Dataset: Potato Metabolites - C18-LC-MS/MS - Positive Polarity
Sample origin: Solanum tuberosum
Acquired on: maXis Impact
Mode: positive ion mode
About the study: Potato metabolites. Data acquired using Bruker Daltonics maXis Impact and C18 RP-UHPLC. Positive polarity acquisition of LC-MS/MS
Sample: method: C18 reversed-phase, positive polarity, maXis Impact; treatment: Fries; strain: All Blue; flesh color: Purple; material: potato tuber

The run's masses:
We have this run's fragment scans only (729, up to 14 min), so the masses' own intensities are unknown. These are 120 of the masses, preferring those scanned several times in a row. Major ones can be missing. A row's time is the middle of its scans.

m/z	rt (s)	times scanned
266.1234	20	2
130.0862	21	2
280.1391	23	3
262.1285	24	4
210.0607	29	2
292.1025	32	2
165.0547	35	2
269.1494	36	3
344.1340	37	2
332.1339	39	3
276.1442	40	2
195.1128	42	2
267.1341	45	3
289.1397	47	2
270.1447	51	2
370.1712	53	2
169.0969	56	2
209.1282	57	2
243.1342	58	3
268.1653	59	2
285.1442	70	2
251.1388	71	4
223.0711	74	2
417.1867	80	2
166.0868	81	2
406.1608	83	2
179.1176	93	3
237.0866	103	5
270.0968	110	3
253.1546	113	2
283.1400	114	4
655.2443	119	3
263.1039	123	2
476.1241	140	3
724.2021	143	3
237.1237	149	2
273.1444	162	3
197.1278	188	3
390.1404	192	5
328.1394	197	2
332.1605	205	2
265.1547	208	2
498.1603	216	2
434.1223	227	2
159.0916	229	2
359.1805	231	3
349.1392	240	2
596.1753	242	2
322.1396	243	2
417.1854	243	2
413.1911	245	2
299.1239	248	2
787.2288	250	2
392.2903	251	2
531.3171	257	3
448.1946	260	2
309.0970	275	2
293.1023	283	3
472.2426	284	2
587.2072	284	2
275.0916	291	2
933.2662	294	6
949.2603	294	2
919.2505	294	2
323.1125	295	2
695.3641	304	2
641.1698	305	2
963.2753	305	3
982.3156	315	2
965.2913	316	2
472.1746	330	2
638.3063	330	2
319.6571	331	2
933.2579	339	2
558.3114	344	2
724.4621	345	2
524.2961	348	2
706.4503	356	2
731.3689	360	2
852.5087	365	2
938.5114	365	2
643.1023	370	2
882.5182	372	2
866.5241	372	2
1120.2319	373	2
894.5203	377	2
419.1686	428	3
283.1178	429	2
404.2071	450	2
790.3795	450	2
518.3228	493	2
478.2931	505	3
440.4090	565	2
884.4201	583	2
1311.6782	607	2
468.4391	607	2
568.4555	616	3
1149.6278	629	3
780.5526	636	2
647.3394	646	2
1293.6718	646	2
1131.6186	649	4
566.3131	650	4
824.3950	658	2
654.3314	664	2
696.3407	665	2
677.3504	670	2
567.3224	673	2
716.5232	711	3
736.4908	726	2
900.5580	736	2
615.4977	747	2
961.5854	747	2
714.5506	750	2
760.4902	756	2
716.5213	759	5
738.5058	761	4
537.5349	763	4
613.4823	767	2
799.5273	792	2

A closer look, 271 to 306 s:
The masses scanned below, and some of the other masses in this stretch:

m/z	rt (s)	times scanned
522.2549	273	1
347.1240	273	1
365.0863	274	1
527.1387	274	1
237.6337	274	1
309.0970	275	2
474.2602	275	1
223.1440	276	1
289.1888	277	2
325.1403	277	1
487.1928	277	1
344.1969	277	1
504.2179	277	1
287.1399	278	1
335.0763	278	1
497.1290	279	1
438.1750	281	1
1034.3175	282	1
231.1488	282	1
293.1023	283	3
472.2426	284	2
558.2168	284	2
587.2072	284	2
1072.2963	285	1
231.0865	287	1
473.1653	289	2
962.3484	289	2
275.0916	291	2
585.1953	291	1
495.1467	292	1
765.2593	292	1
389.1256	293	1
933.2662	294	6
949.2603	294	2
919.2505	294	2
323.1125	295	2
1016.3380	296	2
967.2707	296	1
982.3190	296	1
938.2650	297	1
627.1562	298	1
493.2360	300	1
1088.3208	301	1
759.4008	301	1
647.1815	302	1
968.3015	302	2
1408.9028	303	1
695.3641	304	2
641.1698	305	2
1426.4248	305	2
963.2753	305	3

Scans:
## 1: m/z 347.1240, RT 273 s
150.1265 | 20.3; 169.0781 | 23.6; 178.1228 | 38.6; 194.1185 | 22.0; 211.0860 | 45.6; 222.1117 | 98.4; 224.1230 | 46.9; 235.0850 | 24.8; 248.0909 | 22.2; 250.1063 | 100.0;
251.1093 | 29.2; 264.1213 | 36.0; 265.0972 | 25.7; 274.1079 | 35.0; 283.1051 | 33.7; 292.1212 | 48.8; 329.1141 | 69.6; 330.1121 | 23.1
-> Tentative composition C17H19N2O6+. (p = 0.59).
Annotated peaks: 329.1141 C17H17N2O5+ loss of H2O | 283.1051 C13H17NO6+• | 274.1079 C15H16NO4+ loss of C2H3NO2 | 265.0972 C16H13N2O2+ | 264.1213 C14H18NO4+ loss of C3HNO2 | 250.1063 C13H16NO4+ loss of C4H3NO2 | 248.0909 C13H14NO4+ loss of C4H5NO2 | 235.0850 C15H11N2O+ | 222.1117 C12H16NO3+ | 211.0860 C13H11N2O+ | 194.1185 C11H16NO2+ | 178.1228 C11H16NO+

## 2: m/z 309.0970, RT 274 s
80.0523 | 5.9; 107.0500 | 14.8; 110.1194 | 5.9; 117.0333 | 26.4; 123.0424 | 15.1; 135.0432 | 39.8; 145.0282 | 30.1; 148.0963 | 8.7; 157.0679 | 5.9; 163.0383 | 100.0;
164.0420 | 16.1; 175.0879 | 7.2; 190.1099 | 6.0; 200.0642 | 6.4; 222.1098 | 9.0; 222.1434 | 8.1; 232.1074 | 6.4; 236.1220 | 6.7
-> Composition C15H17O7+; not identified further. (p = 0.99). Class: Cinnamic acids and derivatives.
Annotated peaks: 163.0383 C9H7O3+ | 145.0282 C9H5O2+ | 135.0432 C8H7O2+ | 117.0333 C8H5O+ | 107.0500 C7H7O+
Ranked candidates for C15H16O7 [M+H]+: O=C(C=Cc1ccc(O)c(O)c1)OC1CC(O)=CC(O)C1O: 14% | other: 86%

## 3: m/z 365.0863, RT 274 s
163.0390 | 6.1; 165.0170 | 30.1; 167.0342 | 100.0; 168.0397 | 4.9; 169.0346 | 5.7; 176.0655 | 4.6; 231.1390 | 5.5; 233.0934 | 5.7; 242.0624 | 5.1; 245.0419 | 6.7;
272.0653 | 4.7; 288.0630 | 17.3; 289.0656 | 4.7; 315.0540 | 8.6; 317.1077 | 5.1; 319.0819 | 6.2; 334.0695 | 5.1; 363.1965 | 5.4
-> Tentative composition C17H17O9+. (p = 0.67).
Annotated peaks: 319.0819 C16H15O7+ loss of CH2O2 | 288.0630 C15H12O6+• | 169.0346 C4H9O7+ | 167.0342 C8H7O4+ | 165.0170 C8H5O4+ | 163.0390 C9H7O3+

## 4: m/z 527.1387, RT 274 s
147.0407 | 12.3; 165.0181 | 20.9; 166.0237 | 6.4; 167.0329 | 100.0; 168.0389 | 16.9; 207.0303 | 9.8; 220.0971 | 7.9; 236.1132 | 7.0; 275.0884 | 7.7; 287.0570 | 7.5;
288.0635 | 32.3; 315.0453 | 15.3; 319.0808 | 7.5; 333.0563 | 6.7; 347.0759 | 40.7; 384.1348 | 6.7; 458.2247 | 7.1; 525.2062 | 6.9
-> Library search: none. No confident formula. Losses from the precursor: C6H12O6 to 347.0759.

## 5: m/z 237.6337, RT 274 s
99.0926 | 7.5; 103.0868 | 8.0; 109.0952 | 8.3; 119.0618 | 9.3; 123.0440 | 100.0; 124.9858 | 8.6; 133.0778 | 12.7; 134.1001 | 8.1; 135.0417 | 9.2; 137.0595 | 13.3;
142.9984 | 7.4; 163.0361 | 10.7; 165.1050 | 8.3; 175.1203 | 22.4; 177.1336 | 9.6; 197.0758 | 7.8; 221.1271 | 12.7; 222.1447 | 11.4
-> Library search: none. No confident formula.

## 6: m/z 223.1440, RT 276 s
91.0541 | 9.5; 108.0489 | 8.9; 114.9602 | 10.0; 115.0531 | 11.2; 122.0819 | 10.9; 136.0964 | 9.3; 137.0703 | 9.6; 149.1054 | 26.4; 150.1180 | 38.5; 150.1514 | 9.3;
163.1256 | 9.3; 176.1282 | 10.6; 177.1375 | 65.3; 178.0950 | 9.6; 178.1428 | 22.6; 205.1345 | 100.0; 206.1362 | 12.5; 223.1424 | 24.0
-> Composition C12H19N2O2+; not identified further. (p = 0.92).
Annotated peaks: 223.1424 C12H19N2O2+ (precursor) | 205.1345 C12H17N2O+ loss of H2O | 177.1375 C11H17N2+ loss of CH2O2 | 137.0703 C7H9N2O+ loss of C5H10O | 115.0531 C9H7+ | 91.0541 C7H7+

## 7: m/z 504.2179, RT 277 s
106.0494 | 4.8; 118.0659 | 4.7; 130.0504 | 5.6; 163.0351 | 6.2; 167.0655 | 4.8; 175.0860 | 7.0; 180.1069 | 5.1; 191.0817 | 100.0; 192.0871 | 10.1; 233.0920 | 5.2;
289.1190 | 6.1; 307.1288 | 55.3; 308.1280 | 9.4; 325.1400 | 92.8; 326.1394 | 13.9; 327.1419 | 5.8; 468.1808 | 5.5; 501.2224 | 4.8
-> Tentative composition C21H34N3O11+. Another ion of the same compound would help confirm this. (p = 0.85).
Annotated peaks: 326.1394 C19H20NO4+ | 325.1400 C15H21N2O6+ | 308.1280 C19H18NO3+ | 307.1288 C15H19N2O5+ | 233.0920 C12H13N2O3+ | 191.0817 C10H11N2O2+ | 175.0860 C10H11N2O+ | 167.0655 C4H11N2O5+ | 163.0351 C4H7N2O5+ | 130.0504 C5H8NO3+ | 118.0659 C8H8N+ | 106.0494 C3H8NO3+

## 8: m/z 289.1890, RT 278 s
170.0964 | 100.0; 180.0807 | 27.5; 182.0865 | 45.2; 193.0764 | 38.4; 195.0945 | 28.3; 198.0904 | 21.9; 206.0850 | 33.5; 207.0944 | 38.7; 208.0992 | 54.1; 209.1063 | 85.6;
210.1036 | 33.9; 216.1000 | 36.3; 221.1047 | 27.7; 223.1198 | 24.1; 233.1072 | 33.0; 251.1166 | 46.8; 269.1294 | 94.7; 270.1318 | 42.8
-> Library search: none. No confident formula. Low-mass fragments fit 170.0964 C12H12N+.

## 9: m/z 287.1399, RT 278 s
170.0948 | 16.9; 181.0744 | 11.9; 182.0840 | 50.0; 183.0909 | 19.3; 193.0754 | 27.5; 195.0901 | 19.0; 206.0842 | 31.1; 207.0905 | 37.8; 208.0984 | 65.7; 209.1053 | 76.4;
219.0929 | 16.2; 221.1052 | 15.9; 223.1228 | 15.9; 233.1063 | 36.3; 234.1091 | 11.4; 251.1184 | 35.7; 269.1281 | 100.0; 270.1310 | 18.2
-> Ion C16H19N2O3+, likely [M+H]+ of C16H18N2O3; structure open. (p = 0.99). Class: Harmala alkaloids.
Annotated peaks: 269.1281 C16H17N2O2+ loss of H2O | 251.1184 C16H15N2O+ loss of 2 H2O | 233.1063 C16H13N2+ loss of 3 H2O | 223.1228 C15H15N2+ loss of CH2O2 + H2O | 221.1052 C12H15NO3+• | 219.0929 C15H11N2+ | 209.1053 C11H15NO3+• | 208.0984 C14H12N2+• | 207.0905 C14H11N2+ | 206.0842 C14H10N2+• | 195.0901 C13H11N2+ loss of C3H8O3 | 193.0754 C13H9N2+ | 183.0909 C12H11N2+ | 182.0840 C12H10N2+• | 181.0744 C12H9N2+
Ranked candidates for C16H18N2O3 [M+H]+: 5-(9H-pyrido[3,4-b]indol-1-yl)pentane-1,2,5-triol, OCC(O)CCC(O)c1nccc2c1[nH]c1ccccc12 (in silico): 7% | CC(C(O)CO)C(O)c1nccc2c1[nH]c1ccccc12 (in silico): 5% | OCC(O)C(O)CCc1nccc2c1[nH]c1ccccc12 (in silico): 3% | other: 85%

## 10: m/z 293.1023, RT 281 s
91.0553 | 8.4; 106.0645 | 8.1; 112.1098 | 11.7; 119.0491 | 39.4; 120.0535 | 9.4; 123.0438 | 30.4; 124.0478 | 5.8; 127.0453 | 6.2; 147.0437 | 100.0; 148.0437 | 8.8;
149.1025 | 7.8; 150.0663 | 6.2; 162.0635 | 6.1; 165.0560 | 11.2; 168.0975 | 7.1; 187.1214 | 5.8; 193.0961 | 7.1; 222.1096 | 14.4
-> Ion C15H17O6+, likely [M+H]+ of C15H16O6; structure open. (p = 0.78).
Annotated peaks: 147.0437 C9H7O2+ | 123.0438 C7H7O2+ | 119.0491 C8H7O+ | 91.0553 C7H7+

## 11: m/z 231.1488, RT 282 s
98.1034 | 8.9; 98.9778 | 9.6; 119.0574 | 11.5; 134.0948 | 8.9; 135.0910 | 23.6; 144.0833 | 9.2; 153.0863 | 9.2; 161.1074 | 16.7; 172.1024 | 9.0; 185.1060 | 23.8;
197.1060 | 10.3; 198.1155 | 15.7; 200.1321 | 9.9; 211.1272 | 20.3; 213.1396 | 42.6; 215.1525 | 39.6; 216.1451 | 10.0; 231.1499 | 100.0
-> Ion C14H19N2O+, likely [M+H]+ of C14H18N2O; structure open.

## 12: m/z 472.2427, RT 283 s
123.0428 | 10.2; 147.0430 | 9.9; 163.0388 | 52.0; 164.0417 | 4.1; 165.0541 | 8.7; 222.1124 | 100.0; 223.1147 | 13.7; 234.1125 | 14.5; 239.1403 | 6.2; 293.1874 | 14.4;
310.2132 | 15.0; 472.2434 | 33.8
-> [M+H]+ of C25H33N3O6; best candidate, uncertain: O=C(C=Cc1ccc(O)c(O)c1)NCCCCNCCCNC(=O)CCc1ccc(O)c(O)c1. (p = 0.61). Class: Phenols.
Annotated peaks: 472.2434 C25H34N3O6+ (precursor) | 310.2132 C16H28N3O3+ | 239.1403 C12H19N2O3+ | 234.1125 C13H16NO3+ | 222.1124 C12H16NO3+ | 165.0541 C9H9O3+ | 163.0388 C9H7O3+ | 147.0430 C9H7O2+
Ranked candidates for C25H33N3O6 [M+H]+: O=C(C=Cc1ccc(O)c(O)c1)NCCCCNCCCNC(=O)CCc1ccc(O)c(O)c1: 61% | other: 39%

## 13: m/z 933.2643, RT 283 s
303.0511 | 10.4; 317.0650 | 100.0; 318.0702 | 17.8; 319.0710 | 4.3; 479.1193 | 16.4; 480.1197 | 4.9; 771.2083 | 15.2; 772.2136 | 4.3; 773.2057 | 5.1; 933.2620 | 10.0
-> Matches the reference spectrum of Petunidin-3-coumaroyl rutinoside-5-glucoside. Formula C43H49O23, ion [M]+, structure C(=O)(C=Cc1ccc(O)cc1)OC1C(C)OC(OCC2OC(Oc3cc4c(OC5OC(CO)C(O)C(O)C5O)cc(O)cc4[o+]c3-c3cc(O)c(O)c(OC)c3)C(O)C(O)C2O)C(O)C1O. Regioisomers cannot be ruled out by MS2. Class: Flavonoids.
Annotated peaks: 933.2620 C43H49O23+ (precursor) | 771.2083 C37H39O18+ | 479.1193 C22H23O12+ | 317.0650 C16H13O7+

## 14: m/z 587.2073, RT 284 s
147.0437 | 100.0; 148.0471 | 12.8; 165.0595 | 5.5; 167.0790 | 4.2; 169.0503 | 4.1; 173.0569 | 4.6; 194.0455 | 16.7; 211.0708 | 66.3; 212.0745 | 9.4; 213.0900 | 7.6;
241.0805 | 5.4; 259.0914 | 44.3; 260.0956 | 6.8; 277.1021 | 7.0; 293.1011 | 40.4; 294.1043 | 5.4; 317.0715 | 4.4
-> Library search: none. Formula candidates: C25H35N2O14+ 0.26.

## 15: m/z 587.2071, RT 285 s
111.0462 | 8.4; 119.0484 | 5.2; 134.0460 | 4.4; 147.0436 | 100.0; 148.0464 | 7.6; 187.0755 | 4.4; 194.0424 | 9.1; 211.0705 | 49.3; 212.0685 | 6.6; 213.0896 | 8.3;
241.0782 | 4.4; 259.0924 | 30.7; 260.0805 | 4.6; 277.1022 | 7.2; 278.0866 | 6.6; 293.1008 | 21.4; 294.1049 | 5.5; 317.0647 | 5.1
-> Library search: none. Formula candidates: C25H35N2O14+ 0.16.

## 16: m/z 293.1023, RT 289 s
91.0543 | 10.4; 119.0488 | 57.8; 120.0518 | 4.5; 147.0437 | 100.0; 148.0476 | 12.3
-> Composition C15H17O6+; not identified further. (p = 0.99). Class: Cinnamic acids and derivatives. Possibly formed in the source.
Annotated peaks: 147.0437 C9H7O2+ | 119.0488 C8H7O+ | 91.0543 C7H7+

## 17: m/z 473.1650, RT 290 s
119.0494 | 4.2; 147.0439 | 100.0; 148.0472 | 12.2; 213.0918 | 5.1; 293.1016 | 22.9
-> Ion C21H29O12+, likely [M+H]+ of C21H28O12; structure open. (p = 0.94).
Annotated peaks: 293.1016 C15H17O6+ | 213.0918 C14H13O2+ | 147.0439 C9H7O2+ | 119.0494 C8H7O+
Ranked candidates for C21H28O12 [M+H]+: CC1OC(OCC2OC(O)C(O)C(O)C2O)C(O)C(O)C1OC(=O)C=Cc1ccc(O)cc1 (in silico): 10% | CC1OC(OCC2OC(O)C(O)C(O)C2O)C(OC(=O)C=Cc2ccc(O)cc2)C(O)C1O (in silico): 5% | other: 85%

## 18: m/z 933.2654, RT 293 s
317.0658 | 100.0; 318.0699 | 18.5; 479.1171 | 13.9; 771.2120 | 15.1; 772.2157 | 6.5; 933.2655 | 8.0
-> Level 2: Petunidin-3-coumaroyl rutinoside-5-glucoside | C43H49O23 | [M]+ | COc1cc(-c2[o+]c3cc(O)cc(OC4OC(CO)C(O)C(O)C4O)c3cc2OC2OC(COC3OC(C)C(OC(=O)C=Cc4ccc(O)cc4)C(O)C3O)C(O)C(O)C2O)cc(O)c1O Isomers are not excluded. Belongs to Phenylpropanoids and polyketides / Flavonoids.
Annotated peaks: 933.2655 C43H49O23+ (precursor) | 771.2120 C37H39O18+ | 479.1171 C22H23O12+ | 317.0658 C16H13O7+

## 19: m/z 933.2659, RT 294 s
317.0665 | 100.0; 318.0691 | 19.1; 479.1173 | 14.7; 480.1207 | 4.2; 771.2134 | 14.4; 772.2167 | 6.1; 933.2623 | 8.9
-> C43H49O23, seen as [M]+. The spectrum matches Petunidin-3-coumaroyl rutinoside-5-glucoside, COc1cc(-c2[o+]c3cc(O)cc(OC4OC(CO)C(O)C(O)C4O)c3cc2OC2OC(COC3OC(C)C(OC(=O)C=Cc4ccc(O)cc4)C(O)C3O)C(O)C(O)C2O)cc(O)c1O (MSI level 2). No standard was run, so an isomer is possible. (Flavonoids).
Annotated peaks: 933.2623 C43H49O23+ (precursor) | 771.2134 C37H39O18+ | 479.1173 C22H23O12+ | 317.0665 C16H13O7+

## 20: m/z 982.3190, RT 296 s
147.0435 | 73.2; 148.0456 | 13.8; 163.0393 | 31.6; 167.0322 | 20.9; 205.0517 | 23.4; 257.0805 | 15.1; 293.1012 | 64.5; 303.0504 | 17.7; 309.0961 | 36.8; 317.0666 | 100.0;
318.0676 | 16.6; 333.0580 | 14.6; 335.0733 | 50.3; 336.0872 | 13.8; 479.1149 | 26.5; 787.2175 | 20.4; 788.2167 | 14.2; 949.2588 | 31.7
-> Composition C44H56NO24+; not identified further. Another ion of the same compound would help confirm this. (p = 0.90).
Annotated peaks: 336.0872 C19H14NO5+ | 333.0580 C16H13O8+ | 317.0666 C16H13O7+ | 309.0961 C15H17O7+ | 303.0504 C15H11O7+ | 293.1012 C15H17O6+ | 257.0805 C15H13O4+ | 163.0393 C9H7O3+ | 147.0435 C9H7O2+

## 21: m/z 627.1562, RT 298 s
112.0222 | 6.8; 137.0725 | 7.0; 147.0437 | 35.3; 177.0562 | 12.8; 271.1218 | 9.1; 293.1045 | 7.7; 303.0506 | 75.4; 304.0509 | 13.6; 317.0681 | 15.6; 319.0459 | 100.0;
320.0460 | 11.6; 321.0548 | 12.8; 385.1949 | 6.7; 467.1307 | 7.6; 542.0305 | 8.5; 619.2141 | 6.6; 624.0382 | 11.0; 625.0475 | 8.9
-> Composition C27H31O17+; not identified further. (p = 0.95). Class: Flavonoids.
Annotated peaks: 467.1307 C25H23O9+ | 319.0459 C15H11O8+ | 303.0506 C15H11O7+ | 147.0437 C9H7O2+

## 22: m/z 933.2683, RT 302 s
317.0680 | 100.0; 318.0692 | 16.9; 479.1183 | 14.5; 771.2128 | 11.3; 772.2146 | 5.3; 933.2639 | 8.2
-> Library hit: Petunidin-3-coumaroyl rutinoside-5-glucoside; C43H49O23; [M]+; COc1cc(-c2[o+]c3cc(O)cc(OC4OC(CO)C(O)C(O)C4O)c3cc2OC2OC(COC3OC(C)C(OC(=O)C=Cc4ccc(O)cc4)C(O)C3O)C(O)C(O)C2O)cc(O)c1O. Isomers are not excluded. Compound class: Phenylpropanoids and polyketides > Flavonoids.
Annotated peaks: 933.2639 C43H49O23+ (precursor) | 771.2128 C37H39O18+ | 479.1183 C22H23O12+

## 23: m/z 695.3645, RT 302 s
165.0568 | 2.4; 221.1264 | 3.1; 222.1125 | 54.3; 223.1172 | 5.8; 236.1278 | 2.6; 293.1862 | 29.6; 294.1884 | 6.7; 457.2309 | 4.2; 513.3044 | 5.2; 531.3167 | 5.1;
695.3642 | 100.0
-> Ion C37H51N4O9+, likely [M+H]+ of C37H50N4O9; structure open. (p = 0.99). Class: Phenols.
Annotated peaks: 695.3642 C37H51N4O9+ (precursor) | 531.3167 C28H43N4O6+ | 293.1862 C16H25N2O3+ | 236.1278 C13H18NO3+ | 222.1125 C12H16NO3+
Ranked candidates for C37H50N4O9 [M+H]+: NCCCN(CCCCN(CCCNC(=O)CCc1ccc(O)c(O)c1)C(=O)CCc1ccc(O)c(O)c1)C(=O)CCc1ccc(O)c(O)c1: 19% | O=C(CCc1ccc(O)c(O)c1)NCCCNCCCCN(CCCNC(=O)CCc1ccc(O)c(O)c1)C(=O)CCc1ccc(O)c(O)c1 (in silico): 19% | other: 62%

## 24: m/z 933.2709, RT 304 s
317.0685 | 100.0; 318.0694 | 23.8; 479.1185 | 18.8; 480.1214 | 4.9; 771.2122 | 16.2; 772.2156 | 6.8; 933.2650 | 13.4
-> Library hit: Petunidin-3-coumaroyl rutinoside-5-glucoside; C43H49O23; [M]+; COc1cc(-c2[o+]c3cc(O)cc(OC4OC(CO)C(O)C(O)C4O)c3cc2OC2OC(COC3OC(C)C(OC(=O)C=Cc4ccc(O)cc4)C(O)C3O)C(O)C(O)C2O)cc(O)c1O. No standard was run, so an isomer is possible. Class: Phenylpropanoids and polyketides > Flavonoids.
Annotated peaks: 933.2650 C43H49O23+ (precursor) | 771.2122 C37H39O18+ | 479.1185 C22H23O12+

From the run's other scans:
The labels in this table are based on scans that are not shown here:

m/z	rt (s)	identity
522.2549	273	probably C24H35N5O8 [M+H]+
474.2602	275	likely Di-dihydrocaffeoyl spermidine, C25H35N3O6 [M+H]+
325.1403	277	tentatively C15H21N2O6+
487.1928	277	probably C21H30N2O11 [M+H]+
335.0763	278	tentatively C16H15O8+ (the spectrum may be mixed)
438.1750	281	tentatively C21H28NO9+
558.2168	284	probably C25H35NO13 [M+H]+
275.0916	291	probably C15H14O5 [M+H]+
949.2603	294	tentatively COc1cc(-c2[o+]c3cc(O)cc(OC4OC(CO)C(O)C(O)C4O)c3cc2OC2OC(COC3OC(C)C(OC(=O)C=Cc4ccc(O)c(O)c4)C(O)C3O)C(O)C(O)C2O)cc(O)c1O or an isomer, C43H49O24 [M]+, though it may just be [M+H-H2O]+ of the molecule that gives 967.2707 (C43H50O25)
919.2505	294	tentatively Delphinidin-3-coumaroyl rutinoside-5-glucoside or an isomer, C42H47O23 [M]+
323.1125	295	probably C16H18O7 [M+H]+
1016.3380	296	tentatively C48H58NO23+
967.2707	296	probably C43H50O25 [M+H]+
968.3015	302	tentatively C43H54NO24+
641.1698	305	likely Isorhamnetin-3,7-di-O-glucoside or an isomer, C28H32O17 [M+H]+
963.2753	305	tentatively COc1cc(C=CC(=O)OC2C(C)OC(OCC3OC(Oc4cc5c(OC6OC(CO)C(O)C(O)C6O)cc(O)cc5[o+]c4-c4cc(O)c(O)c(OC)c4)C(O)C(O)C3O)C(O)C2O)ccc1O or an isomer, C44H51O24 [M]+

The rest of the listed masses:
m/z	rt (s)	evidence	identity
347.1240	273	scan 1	tentatively C17H19N2O6+
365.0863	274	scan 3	tentatively C17H17O9+
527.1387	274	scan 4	unknown
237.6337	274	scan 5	unknown
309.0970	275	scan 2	C15H17O7+
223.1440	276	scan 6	C12H19N2O2+
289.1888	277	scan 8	unknown
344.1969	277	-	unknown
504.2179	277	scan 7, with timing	probably [M+NH4]+ of the molecule that gives 487.1928 (C21H30N2O11)
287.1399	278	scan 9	probably C16H18N2O3 [M+H]+
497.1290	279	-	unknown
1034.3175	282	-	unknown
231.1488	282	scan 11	probably C14H18N2O [M+H]+
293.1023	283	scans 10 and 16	probably C15H16O6 [M+H]+
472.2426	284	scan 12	tentatively O=C(C=Cc1ccc(O)c(O)c1)NCCCCNCCCNC(=O)CCc1ccc(O)c(O)c1, C25H33N3O6 [M+H]+
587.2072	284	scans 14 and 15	unknown
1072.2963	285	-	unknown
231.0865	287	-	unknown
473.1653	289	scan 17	probably C21H28O12 [M+H]+
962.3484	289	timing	probably [2M+NH4]+ of the molecule that gives 473.1653 (C21H28O12)
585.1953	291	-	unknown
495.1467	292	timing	probably [M+Na]+ of the molecule that gives 473.1653 (C21H28O12)
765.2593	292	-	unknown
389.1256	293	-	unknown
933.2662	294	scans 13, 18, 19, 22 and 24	putatively Petunidin-3-coumaroyl rutinoside-5-glucoside or an isomer, C43H49O23 [M]+
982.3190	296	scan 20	probably C44H56NO24+
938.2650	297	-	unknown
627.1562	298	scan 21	C27H31O17+
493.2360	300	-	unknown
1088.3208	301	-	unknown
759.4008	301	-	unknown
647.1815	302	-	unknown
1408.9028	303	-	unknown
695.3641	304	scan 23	probably C37H50N4O9 [M+H]+
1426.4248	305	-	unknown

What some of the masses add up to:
- At 277 s, 2 masses probably come from one molecule, C21H30N2O11: 487.1928 [M+H]+ and 504.2179 [M+NH4]+.
- At 289 s, 3 masses probably come from one molecule, C21H28O12: 473.1653 [M+H]+, 495.1467 [M+Na]+ and 962.3484 [2M+NH4]+.